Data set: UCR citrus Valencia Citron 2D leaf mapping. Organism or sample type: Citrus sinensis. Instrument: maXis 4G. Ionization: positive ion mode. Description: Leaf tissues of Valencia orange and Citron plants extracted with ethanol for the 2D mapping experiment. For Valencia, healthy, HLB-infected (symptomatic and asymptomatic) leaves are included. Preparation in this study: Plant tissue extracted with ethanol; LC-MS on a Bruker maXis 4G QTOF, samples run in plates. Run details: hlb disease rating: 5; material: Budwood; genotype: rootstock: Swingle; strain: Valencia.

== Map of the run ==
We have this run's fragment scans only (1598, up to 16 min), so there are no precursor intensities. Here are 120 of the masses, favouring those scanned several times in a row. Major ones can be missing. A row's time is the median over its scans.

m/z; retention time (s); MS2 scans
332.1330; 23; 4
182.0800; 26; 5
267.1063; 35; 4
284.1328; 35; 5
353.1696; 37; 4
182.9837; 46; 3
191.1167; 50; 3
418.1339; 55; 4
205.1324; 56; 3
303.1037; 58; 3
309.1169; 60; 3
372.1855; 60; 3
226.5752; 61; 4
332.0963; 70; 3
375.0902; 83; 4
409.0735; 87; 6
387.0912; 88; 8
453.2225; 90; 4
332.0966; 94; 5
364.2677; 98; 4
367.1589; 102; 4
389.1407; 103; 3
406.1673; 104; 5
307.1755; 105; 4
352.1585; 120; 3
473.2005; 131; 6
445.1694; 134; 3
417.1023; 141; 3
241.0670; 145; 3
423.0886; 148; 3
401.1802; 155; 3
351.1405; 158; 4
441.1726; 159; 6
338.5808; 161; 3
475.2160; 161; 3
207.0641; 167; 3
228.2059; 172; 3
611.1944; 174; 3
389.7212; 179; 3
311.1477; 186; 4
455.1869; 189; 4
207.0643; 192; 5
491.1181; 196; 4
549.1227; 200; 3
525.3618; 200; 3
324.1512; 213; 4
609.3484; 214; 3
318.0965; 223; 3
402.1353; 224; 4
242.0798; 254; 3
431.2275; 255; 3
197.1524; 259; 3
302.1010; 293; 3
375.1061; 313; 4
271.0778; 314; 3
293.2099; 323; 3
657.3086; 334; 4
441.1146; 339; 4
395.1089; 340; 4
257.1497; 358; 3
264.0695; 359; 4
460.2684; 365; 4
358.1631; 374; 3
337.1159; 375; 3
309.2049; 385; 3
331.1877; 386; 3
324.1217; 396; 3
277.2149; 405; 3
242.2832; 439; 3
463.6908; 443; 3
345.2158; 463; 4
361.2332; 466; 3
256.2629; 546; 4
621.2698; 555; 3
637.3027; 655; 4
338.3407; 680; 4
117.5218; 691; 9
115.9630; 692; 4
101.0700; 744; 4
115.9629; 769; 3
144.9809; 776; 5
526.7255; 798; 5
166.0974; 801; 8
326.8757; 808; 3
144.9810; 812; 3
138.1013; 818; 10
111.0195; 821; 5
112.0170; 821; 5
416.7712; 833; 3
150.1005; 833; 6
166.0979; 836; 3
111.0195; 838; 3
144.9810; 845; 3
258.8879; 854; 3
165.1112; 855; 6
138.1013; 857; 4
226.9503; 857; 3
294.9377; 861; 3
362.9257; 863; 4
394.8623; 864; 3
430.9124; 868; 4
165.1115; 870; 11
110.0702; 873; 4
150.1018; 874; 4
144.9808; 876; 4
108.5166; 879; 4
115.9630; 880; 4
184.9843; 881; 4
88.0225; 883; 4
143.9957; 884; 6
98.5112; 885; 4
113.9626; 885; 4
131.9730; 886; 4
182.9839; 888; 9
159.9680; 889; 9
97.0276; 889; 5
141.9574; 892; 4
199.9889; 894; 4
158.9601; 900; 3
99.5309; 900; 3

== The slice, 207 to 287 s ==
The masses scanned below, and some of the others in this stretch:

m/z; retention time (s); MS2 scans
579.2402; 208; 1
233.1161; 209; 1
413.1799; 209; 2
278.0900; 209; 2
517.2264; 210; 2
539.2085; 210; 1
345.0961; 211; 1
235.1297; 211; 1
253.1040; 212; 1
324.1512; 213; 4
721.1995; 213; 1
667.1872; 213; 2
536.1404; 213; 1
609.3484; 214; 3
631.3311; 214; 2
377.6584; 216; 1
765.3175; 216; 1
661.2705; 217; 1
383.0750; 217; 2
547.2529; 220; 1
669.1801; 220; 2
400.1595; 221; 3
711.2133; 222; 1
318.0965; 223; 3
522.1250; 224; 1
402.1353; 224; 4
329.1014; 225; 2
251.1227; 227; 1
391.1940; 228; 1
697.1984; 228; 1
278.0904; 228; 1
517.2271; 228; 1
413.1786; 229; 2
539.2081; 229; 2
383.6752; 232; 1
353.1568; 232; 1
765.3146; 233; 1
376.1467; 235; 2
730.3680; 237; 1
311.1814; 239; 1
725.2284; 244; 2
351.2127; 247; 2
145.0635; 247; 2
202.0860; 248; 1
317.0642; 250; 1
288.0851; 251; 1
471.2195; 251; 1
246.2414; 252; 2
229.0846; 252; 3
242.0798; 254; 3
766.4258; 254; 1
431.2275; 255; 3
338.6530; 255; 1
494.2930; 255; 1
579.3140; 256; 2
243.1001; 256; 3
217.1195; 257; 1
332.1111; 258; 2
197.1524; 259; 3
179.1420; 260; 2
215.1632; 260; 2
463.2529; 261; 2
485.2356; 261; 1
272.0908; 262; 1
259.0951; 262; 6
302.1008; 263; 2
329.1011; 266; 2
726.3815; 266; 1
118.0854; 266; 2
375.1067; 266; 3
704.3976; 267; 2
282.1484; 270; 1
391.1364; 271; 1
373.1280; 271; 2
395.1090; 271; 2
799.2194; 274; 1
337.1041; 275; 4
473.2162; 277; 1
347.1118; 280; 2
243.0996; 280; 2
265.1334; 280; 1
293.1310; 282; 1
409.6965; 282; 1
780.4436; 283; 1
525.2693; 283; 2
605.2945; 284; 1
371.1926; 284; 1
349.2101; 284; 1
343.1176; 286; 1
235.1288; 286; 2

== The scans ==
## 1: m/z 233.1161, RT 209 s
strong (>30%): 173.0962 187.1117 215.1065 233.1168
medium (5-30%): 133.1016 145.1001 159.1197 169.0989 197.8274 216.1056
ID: Ion formula C14H17O3+; adduct and structure open.
Annotated peaks:
133.1016 C10H13+ (C4H4O3 lost)
145.1001 C11H13+ (C3H4O3 lost)
169.0989 C13H13+ (CH2O2 + H2O lost)
173.0962 C12H13O+ (C2H4O2 lost)
187.1117 C13H15O+ (CH2O2 lost)
215.1065 C14H15O2+ (H2O lost)
233.1168 precursor

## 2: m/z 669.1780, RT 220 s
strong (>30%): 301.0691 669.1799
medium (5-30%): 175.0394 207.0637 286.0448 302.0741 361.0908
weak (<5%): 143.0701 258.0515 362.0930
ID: C33H33O15+; most likely C33H32O15 as [M+H]+. No structure assigned.
Annotated peaks:
175.0394 C10H7O3+
207.0637 C11H11O4+
301.0691 C16H13O6+
361.0908 C18H17O8+
669.1799 precursor
Candidates for C33H32O15 [M+H]+, with the chance of each:
15% COc1cc(-c2cc(=O)c3c(O)cc(OC4OC(COC(=O)C=Cc5cc(OC)c(O)c(OC)c5)C(O)C(O)C4O)cc3o2)ccc1O (in silico)
7% COc1cc(C=CC(=O)OCC2OC(Oc3cc4oc(-c5ccc(O)cc5)cc(=O)c4c(O)c3OC)C(O)C(O)C2O)cc(OC)c1O
78% something else

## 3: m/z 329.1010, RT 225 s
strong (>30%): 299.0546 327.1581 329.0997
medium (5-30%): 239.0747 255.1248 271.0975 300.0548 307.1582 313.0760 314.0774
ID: Tentative composition C18H17O6+.

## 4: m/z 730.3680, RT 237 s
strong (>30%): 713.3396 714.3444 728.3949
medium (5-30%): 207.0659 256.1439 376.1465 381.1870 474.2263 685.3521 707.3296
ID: Tentative composition C37H48N9O7+. Another ion of the same compound would help confirm this.
Annotated peaks:
207.0659 C12H7N4+
713.3396 C37H45N8O7+ (NH3 lost)

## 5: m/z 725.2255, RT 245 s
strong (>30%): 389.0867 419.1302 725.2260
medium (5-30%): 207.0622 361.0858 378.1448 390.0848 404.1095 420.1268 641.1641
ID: Tentative composition C33H41O18+.
Annotated peaks:
207.0622 C11H11O4+
419.1302 C21H23O9+
641.1641 C28H33O17+ (C5H8O lost)
725.2260 precursor
Candidates for C33H40O18 [M+H]+, with the chance of each:
18% Natsudaidain 3-(4-O-3-hydroxy-3-methylglutaroylglucoside), COc1ccc(-c2oc3c(OC)c(OC)c(OC)c(OC)c3c(=O)c2OC2OC(CO)C(OC(=O)CC(C)(O)CC(=O)O)C(O)C2O)cc1OC
4% COc1ccc(-c2oc3c(OC)c(OC)c(OC)c(OC)c3c(=O)c2OC2OC(COC(=O)CC(C)(O)CC(=O)O)C(O)C(O)C2O)cc1OC
78% something else

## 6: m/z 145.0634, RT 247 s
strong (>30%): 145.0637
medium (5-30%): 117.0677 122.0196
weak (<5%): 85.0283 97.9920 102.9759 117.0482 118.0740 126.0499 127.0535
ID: Tentative composition C10H9O+. Possibly formed in the source.

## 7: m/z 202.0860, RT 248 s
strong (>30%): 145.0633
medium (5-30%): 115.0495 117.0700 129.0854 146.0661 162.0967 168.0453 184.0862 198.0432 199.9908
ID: Tentative composition C12H12NO2+. This scan alone may not settle the call.
Annotated peaks:
117.0700 C9H9+ (C3H3NO2 lost)
145.0633 C10H9O+ (C2H3NO lost)

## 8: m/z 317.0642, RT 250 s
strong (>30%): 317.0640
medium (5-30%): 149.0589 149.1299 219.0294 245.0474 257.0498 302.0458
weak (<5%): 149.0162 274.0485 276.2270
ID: Tentative composition C16H13O7+.

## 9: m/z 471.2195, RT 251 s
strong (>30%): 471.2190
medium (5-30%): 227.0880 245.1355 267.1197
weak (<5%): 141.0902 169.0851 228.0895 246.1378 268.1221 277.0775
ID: Tentative composition C21H36NaO10+.
Annotated peaks:
141.0902 C8H13O2+
169.0851 C9H13O3+
471.2190 precursor
Candidates for C21H36O10 [M+Na]+, with the chance of each:
8% CC(O)COC(=O)CCCCC(=O)OCC(C)OC(=O)CCCCC(=O)OCC(C)O (in silico)
4% CC(COC(=O)CCCCC(=O)OCCCO)OC(=O)CCCCC(=O)OCCCO (in silico)
88% something else

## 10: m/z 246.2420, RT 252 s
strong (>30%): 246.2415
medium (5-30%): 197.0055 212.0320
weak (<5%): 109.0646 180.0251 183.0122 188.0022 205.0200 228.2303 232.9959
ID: Tentative composition C14H32NO2+.

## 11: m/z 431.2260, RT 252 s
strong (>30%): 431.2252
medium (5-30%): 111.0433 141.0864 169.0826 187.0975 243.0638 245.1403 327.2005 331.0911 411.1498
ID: Tentative composition C21H35O9+. This scan alone may not settle the call.

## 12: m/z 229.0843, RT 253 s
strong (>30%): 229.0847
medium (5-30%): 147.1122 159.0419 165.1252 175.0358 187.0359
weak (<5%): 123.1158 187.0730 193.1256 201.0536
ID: Tentative composition C14H13O3+.

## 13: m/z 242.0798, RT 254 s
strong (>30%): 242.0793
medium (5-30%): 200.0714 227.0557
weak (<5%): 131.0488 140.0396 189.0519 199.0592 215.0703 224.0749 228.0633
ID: Tentative composition C14H12NO3+.

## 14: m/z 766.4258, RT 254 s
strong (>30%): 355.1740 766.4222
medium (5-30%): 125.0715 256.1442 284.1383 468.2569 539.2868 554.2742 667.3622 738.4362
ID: C38H56N9O8+; most likely C38H55N9O8 as [M+H]+. No structure assigned.
Annotated peaks:
125.0715 C6H9N2O+
766.4222 precursor

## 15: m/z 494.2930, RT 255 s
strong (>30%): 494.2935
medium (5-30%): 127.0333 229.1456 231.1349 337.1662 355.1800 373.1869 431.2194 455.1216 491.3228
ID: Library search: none. No confident formula.

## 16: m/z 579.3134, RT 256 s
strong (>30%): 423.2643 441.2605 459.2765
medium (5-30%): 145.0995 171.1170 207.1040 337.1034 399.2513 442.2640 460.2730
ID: Tentative composition C31H47O10+. This scan alone may not settle the call.

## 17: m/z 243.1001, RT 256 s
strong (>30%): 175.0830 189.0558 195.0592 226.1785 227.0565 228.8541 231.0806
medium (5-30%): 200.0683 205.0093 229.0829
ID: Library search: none. No confident formula.

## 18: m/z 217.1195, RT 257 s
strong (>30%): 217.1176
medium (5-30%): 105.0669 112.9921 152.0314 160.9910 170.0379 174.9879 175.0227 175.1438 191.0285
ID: Ion formula C12H18NaO2+; adduct and structure open. Another ion of the same compound would help confirm this.

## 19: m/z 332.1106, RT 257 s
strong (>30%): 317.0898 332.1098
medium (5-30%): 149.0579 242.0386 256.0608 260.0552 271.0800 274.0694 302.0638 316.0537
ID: C17H18NO6+; most likely C17H17NO6 as [M+H]+. No structure assigned.
Annotated peaks:
149.0579 C9H9O2+ (C8H9NO4 lost)
256.0608 C14H10NO4+ (C3H8O2 lost)
260.0552 C13H10NO5+ (C4H8O lost)
274.0694 C14H12NO5+ (C3H6O lost)
302.0638 C15H12NO6+ (C2H6 lost)
332.1098 precursor
Candidates for C17H17NO6 [M+H]+, with the chance of each:
13% 1,6-dihydroxy-3,4,5-trimethoxy-10-methylacridin-9-one, COc1cc(O)c2c(=O)c3ccc(O)c(OC)c3n(C)c2c1OC
7% Citibrasine, COc1c(OC)c(OC)c2c(c1O)c(=O)c1cccc(O)c1n2C
4% Atalafoline, COc1ccc2c(=O)c3c(O)c(OC)c(O)cc3n(C)c2c1OC
76% something else

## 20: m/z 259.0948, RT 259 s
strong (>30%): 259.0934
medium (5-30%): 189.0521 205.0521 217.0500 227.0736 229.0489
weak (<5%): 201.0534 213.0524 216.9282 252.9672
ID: Ion formula C15H15O4+; adduct and structure open.

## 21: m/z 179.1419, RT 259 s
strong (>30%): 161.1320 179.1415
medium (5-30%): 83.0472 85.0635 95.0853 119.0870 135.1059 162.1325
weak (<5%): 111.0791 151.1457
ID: C12H19O+; most likely C12H18O as [M+H]+. No structure assigned.
Annotated peaks:
83.0472 C5H7O+ (C7H12 lost)
85.0635 C5H9O+ (C7H10 lost)
95.0853 C7H11+ (C5H8O lost)
111.0791 C7H11O+ (C5H8 lost)
151.1457 C11H19+ (CO lost)
161.1320 C12H17+ (H2O lost)
179.1415 precursor
Candidates, with the chance of each:
9% 2-butyl-2,3,4,5-tetrahydro-1-benzofuran, CCCCC1CC2=C(C=CCC2)O1 as [M+H]+
9% 6-Dodecen-4-olide, CCCCCC=CCC1CCC(=O)O1 as [M+H-H2O]+
8% 5-hexylidene-4-methylcyclopent-2-en-1-one, CCCCCC=C1C(=O)C=CC1C as [M+H]+
5% Bicyclo[4.3.0]nonan-2-one, 8-isopropylidene-, CC(C)=C1CC2CCCC(=O)C2C1 as [M+H]+
69% something else

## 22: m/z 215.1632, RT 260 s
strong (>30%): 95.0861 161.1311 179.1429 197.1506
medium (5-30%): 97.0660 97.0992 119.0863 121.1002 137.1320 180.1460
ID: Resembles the [M+H]+ spectrum of 3-hydroxylauric acid (CCCCCCCCCC(O)CC(=O)O, m/z 217.1798); the precursor differs by -H2. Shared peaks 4, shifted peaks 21. So [M+H]+ of C12H22O3. Likely change: two fewer hydrogens (one more ring or double bond). The formula is firmer than the structure.
Annotated peaks:
95.0861 C7H11+ (C5H12O3 lost)
97.0992 C7H13+ (C5H10O3 lost)
119.0863 C9H11+
121.1002 C9H13+
137.1320 C10H17+ (C2H6O3 lost)
161.1311 C12H17+ (3 H2O lost)
179.1429 C12H19O+ (2 H2O lost)
197.1506 C12H21O2+ (H2O lost)

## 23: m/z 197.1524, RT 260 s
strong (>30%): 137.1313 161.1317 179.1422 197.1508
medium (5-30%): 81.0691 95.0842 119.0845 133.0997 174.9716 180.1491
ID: Appears at about the same time as scan 22, and the two masses fit one molecule, C12H22O3, as [M+H]+ there and [M+H-H2O]+ here. So this ion is probably C12H21O2+.
Annotated peaks:
81.0691 C6H9+ (C6H12O2 lost)
95.0842 C7H11+ (C5H10O2 lost)
119.0845 C9H11+
133.0997 C10H13+
137.1313 C10H17+ (C2H4O2 lost)
161.1317 C12H17+ (2 H2O lost)
179.1422 C12H19O+ (H2O lost)
197.1508 precursor

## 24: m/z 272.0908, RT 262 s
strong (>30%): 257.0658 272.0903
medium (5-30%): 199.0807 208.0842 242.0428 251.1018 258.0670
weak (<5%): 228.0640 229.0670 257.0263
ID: C15H14NO4+; most likely C15H13NO4 as [M+H]+. No structure assigned.
Annotated peaks:
228.0640 C13H10NO3+ (C2H4O lost)
242.0428 C13H8NO4+ (C2H6 lost)
272.0903 precursor

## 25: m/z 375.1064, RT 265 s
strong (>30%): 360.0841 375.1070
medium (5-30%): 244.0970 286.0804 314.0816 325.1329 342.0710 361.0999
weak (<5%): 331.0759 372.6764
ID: C19H19O8+; most likely C19H18O8 as [M+H]+. No structure assigned.
Annotated peaks:
331.0759 C17H15O7+ (C2H4O lost)
375.1070 precursor
Candidates for C19H18O8 [M+H]+, with the chance of each:
16% Hymenoxin, COc1ccc(-c2cc(=O)c3c(O)c(OC)c(O)c(OC)c3o2)cc1OC
4% COc1cc(-c2cc(=O)c3cc(OC)c(OC)c(O)c3o2)cc(O)c1OC
80% something else

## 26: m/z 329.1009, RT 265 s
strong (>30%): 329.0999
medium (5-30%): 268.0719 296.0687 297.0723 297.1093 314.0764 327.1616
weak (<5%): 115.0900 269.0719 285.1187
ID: C18H17O6+; most likely C18H16O6 as [M+H]+. No structure assigned.

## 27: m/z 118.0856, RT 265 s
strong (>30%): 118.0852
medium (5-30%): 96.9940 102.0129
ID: Ion formula C5H12NO2+; adduct and structure open. This scan alone may not settle the call.

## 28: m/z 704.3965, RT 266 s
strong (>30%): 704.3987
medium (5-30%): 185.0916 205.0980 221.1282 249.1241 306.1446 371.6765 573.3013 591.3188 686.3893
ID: C34H54N7O9+; most likely C34H53N7O9 as [M+H]+. No structure assigned.
Annotated peaks:
185.0916 C8H13N2O3+
205.0980 C16H13+
221.1282 C12H17N2O2+
686.3893 C34H52N7O8+ (H2O lost)
704.3987 precursor

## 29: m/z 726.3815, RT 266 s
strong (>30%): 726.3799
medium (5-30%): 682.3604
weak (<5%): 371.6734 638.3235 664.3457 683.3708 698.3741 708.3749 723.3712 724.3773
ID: Comes out with scan 28, and together they fit one molecule, C34H53N7O9, as [M+H]+ there and [M+Na]+ here. That would make the ion C34H53N7NaO9+.
Annotated peaks:
683.3708 C33H52N6NaO8+ (HNCO lost)
726.3799 precursor

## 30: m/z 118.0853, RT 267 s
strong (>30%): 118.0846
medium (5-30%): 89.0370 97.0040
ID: Tentative composition C5H12NO2+. This scan alone may not settle the call.

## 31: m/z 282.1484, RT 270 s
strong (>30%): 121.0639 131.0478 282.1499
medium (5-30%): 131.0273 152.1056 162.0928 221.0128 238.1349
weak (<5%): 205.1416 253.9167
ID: C18H20NO2+; most likely C18H19NO2 as [M+H]+. No structure assigned.
Annotated peaks:
121.0639 C8H9O+ (C10H11NO lost)
131.0478 C9H7O+ (C9H13NO lost)
152.1056 C9H14NO+ (C9H6O lost)
282.1499 precursor

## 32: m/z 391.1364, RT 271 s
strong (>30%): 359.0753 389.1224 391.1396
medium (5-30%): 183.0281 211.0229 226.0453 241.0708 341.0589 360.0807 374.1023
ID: C20H23O8+; most likely C20H22O8 as [M+H]+. No structure assigned.

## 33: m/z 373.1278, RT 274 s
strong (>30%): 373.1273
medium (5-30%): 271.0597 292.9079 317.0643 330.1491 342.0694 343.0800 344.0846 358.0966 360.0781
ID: Ion formula C20H21O7+; adduct and structure open. This scan alone may not settle the call.

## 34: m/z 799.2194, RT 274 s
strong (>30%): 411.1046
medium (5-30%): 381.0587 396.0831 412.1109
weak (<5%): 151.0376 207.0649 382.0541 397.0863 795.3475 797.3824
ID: Ion formula C40H40NaO16+; adduct and structure open. Class: Flavonoids.

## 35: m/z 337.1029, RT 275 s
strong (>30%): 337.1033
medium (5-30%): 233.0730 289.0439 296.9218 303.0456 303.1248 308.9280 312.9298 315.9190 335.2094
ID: Tentative composition C18H18NaO5+. Another ion of the same compound would help confirm this.

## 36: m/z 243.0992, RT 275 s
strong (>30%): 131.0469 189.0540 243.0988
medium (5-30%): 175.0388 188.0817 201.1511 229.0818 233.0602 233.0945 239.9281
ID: Tentative composition C15H15O3+. This scan alone may not settle the call.

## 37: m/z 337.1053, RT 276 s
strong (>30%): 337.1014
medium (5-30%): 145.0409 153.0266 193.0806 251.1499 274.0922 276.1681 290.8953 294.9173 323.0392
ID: Ion formula C18H18NaO5+; adduct and structure open. Another ion of the same compound would help confirm this.

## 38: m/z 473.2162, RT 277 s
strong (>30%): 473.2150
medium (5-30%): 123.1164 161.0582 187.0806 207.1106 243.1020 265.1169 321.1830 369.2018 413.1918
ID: Tentative composition C26H33O8+. This scan alone may not settle the call.

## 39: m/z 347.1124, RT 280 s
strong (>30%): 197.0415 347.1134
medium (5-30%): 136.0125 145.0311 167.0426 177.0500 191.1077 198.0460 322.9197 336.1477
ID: Tentative composition C18H19O7+.
Annotated peaks:
197.0415 C9H9O5+ (C9H10O2 lost)
347.1134 precursor
Candidates for C18H18O7 [M+H]+, with the chance of each:
4% 5,2'-Dihydroxy-7,8,6'-trimethoxyflavanone, COc1cc(O)c2c(c1OC)OC(c1c(O)cccc1OC)CC2=O
3% COc1ccc(C2CC(=O)c3c(cc(OC)c(O)c3OC)O2)cc1O
3% 3',5-Dihydroxy-4',6,7-trimethoxyflavanone, COc1ccc(C2CC(=O)c3c(cc(OC)c(OC)c3O)O2)cc1O
90% something else

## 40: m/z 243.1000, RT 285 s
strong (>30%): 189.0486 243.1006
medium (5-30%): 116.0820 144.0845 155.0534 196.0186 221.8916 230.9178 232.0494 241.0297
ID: Ion formula C15H15O3+; adduct and structure open. This scan alone may not settle the call. Some main peaks are unassigned, so the spectrum may be mixed.

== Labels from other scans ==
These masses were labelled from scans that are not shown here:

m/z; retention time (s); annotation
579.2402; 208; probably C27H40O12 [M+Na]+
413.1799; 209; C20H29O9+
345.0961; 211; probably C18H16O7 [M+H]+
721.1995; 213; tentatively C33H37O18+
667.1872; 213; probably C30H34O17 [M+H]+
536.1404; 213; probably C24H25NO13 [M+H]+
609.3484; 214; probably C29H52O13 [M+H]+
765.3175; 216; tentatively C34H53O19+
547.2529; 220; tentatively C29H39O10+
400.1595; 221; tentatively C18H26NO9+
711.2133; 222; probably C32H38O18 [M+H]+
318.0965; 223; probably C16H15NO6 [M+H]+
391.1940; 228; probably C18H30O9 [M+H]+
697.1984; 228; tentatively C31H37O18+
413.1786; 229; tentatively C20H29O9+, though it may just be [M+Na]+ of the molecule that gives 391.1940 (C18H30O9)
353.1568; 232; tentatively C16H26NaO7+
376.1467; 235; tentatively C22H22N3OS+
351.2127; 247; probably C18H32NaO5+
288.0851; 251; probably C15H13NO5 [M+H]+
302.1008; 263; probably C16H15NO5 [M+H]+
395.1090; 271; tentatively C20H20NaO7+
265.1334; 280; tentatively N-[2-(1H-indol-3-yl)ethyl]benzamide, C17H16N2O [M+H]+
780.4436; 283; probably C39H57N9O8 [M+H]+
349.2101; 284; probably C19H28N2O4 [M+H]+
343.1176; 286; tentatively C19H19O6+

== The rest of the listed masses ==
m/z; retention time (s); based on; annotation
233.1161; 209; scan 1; C14H17O3+
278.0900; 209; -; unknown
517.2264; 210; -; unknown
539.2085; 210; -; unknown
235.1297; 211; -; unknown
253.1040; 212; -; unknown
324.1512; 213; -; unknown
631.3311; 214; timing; probably [M+Na]+ of the molecule that gives 609.3484 (C29H52O13)
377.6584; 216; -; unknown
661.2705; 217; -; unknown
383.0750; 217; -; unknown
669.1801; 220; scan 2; probably C33H32O15 [M+H]+
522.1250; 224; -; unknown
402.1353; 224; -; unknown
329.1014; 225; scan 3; tentatively C18H17O6+
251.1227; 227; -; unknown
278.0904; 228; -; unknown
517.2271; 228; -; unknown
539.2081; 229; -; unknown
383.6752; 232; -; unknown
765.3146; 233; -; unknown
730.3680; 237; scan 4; tentatively C37H48N9O7+
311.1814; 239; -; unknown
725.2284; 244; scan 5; tentatively C33H41O18+
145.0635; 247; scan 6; tentatively C10H9O+
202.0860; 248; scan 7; tentatively C12H12NO2+
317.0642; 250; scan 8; tentatively C16H13O7+
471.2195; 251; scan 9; tentatively C21H36NaO10+
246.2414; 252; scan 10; tentatively C14H32NO2+
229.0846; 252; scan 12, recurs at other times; tentatively C14H13O3+ (perhaps background, or a peak's tail)
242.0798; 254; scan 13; tentatively C14H12NO3+
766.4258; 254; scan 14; probably C38H55N9O8 [M+H]+
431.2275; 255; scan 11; tentatively C21H35O9+
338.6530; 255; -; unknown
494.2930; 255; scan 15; unknown
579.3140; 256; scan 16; tentatively C31H47O10+
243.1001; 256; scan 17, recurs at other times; unknown (perhaps background, or a peak's tail)
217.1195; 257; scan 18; probably C12H18NaO2+
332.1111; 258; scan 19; probably C17H17NO6 [M+H]+
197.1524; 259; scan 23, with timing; probably [M+H-H2O]+ of the molecule that gives 215.1632 (C12H22O3)
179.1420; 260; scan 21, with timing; probably [M+H-2H2O]+ of the molecule that gives 215.1632 (C12H22O3)
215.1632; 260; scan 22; probably C12H22O3 [M+H]+
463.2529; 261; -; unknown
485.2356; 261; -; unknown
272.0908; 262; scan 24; probably C15H13NO4 [M+H]+
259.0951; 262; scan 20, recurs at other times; probably C15H15O4+ (perhaps background, or a peak's tail)
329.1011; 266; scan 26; probably C18H16O6 [M+H]+
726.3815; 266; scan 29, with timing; probably [M+Na]+ of the molecule that gives 704.3976 (C34H53N7O9)
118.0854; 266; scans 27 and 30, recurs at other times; probably C5H12NO2+ (perhaps background, or a peak's tail)
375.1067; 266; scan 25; probably C19H18O8 [M+H]+
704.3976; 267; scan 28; probably C34H53N7O9 [M+H]+
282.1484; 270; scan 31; probably C18H19NO2 [M+H]+
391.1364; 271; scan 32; probably C20H22O8 [M+H]+
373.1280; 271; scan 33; probably C20H21O7+
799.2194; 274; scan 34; C40H40NaO16+
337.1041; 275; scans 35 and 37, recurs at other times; tentatively C18H18NaO5+ (perhaps background, or a peak's tail)
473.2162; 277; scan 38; tentatively C26H33O8+
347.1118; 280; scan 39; tentatively C18H19O7+
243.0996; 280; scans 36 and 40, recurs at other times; tentatively C15H15O3+ (perhaps background, or a peak's tail)
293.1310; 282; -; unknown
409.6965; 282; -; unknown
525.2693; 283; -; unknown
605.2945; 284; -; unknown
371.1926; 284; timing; probably [M+Na]+ of the molecule that gives 349.2101 (C19H28N2O4)
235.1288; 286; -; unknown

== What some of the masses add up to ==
- At 214 s, 2 masses probably come from one molecule, C29H52O13: 609.3484 [M+H]+ and 631.3311 [M+Na]+.
- At 260 s, 3 masses probably come from one molecule, C12H22O3: 215.1632 [M+H]+, 197.1524 [M+H-H2O]+ and 179.1420 [M+H-2H2O]+.
- At 267 s, 2 masses probably come from one molecule, C34H53N7O9: 704.3976 [M+H]+ and 726.3815 [M+Na]+.
- At 284 s, 2 masses probably come from one molecule, C19H28N2O4: 349.2101 [M+H]+ and 371.1926 [M+Na]+.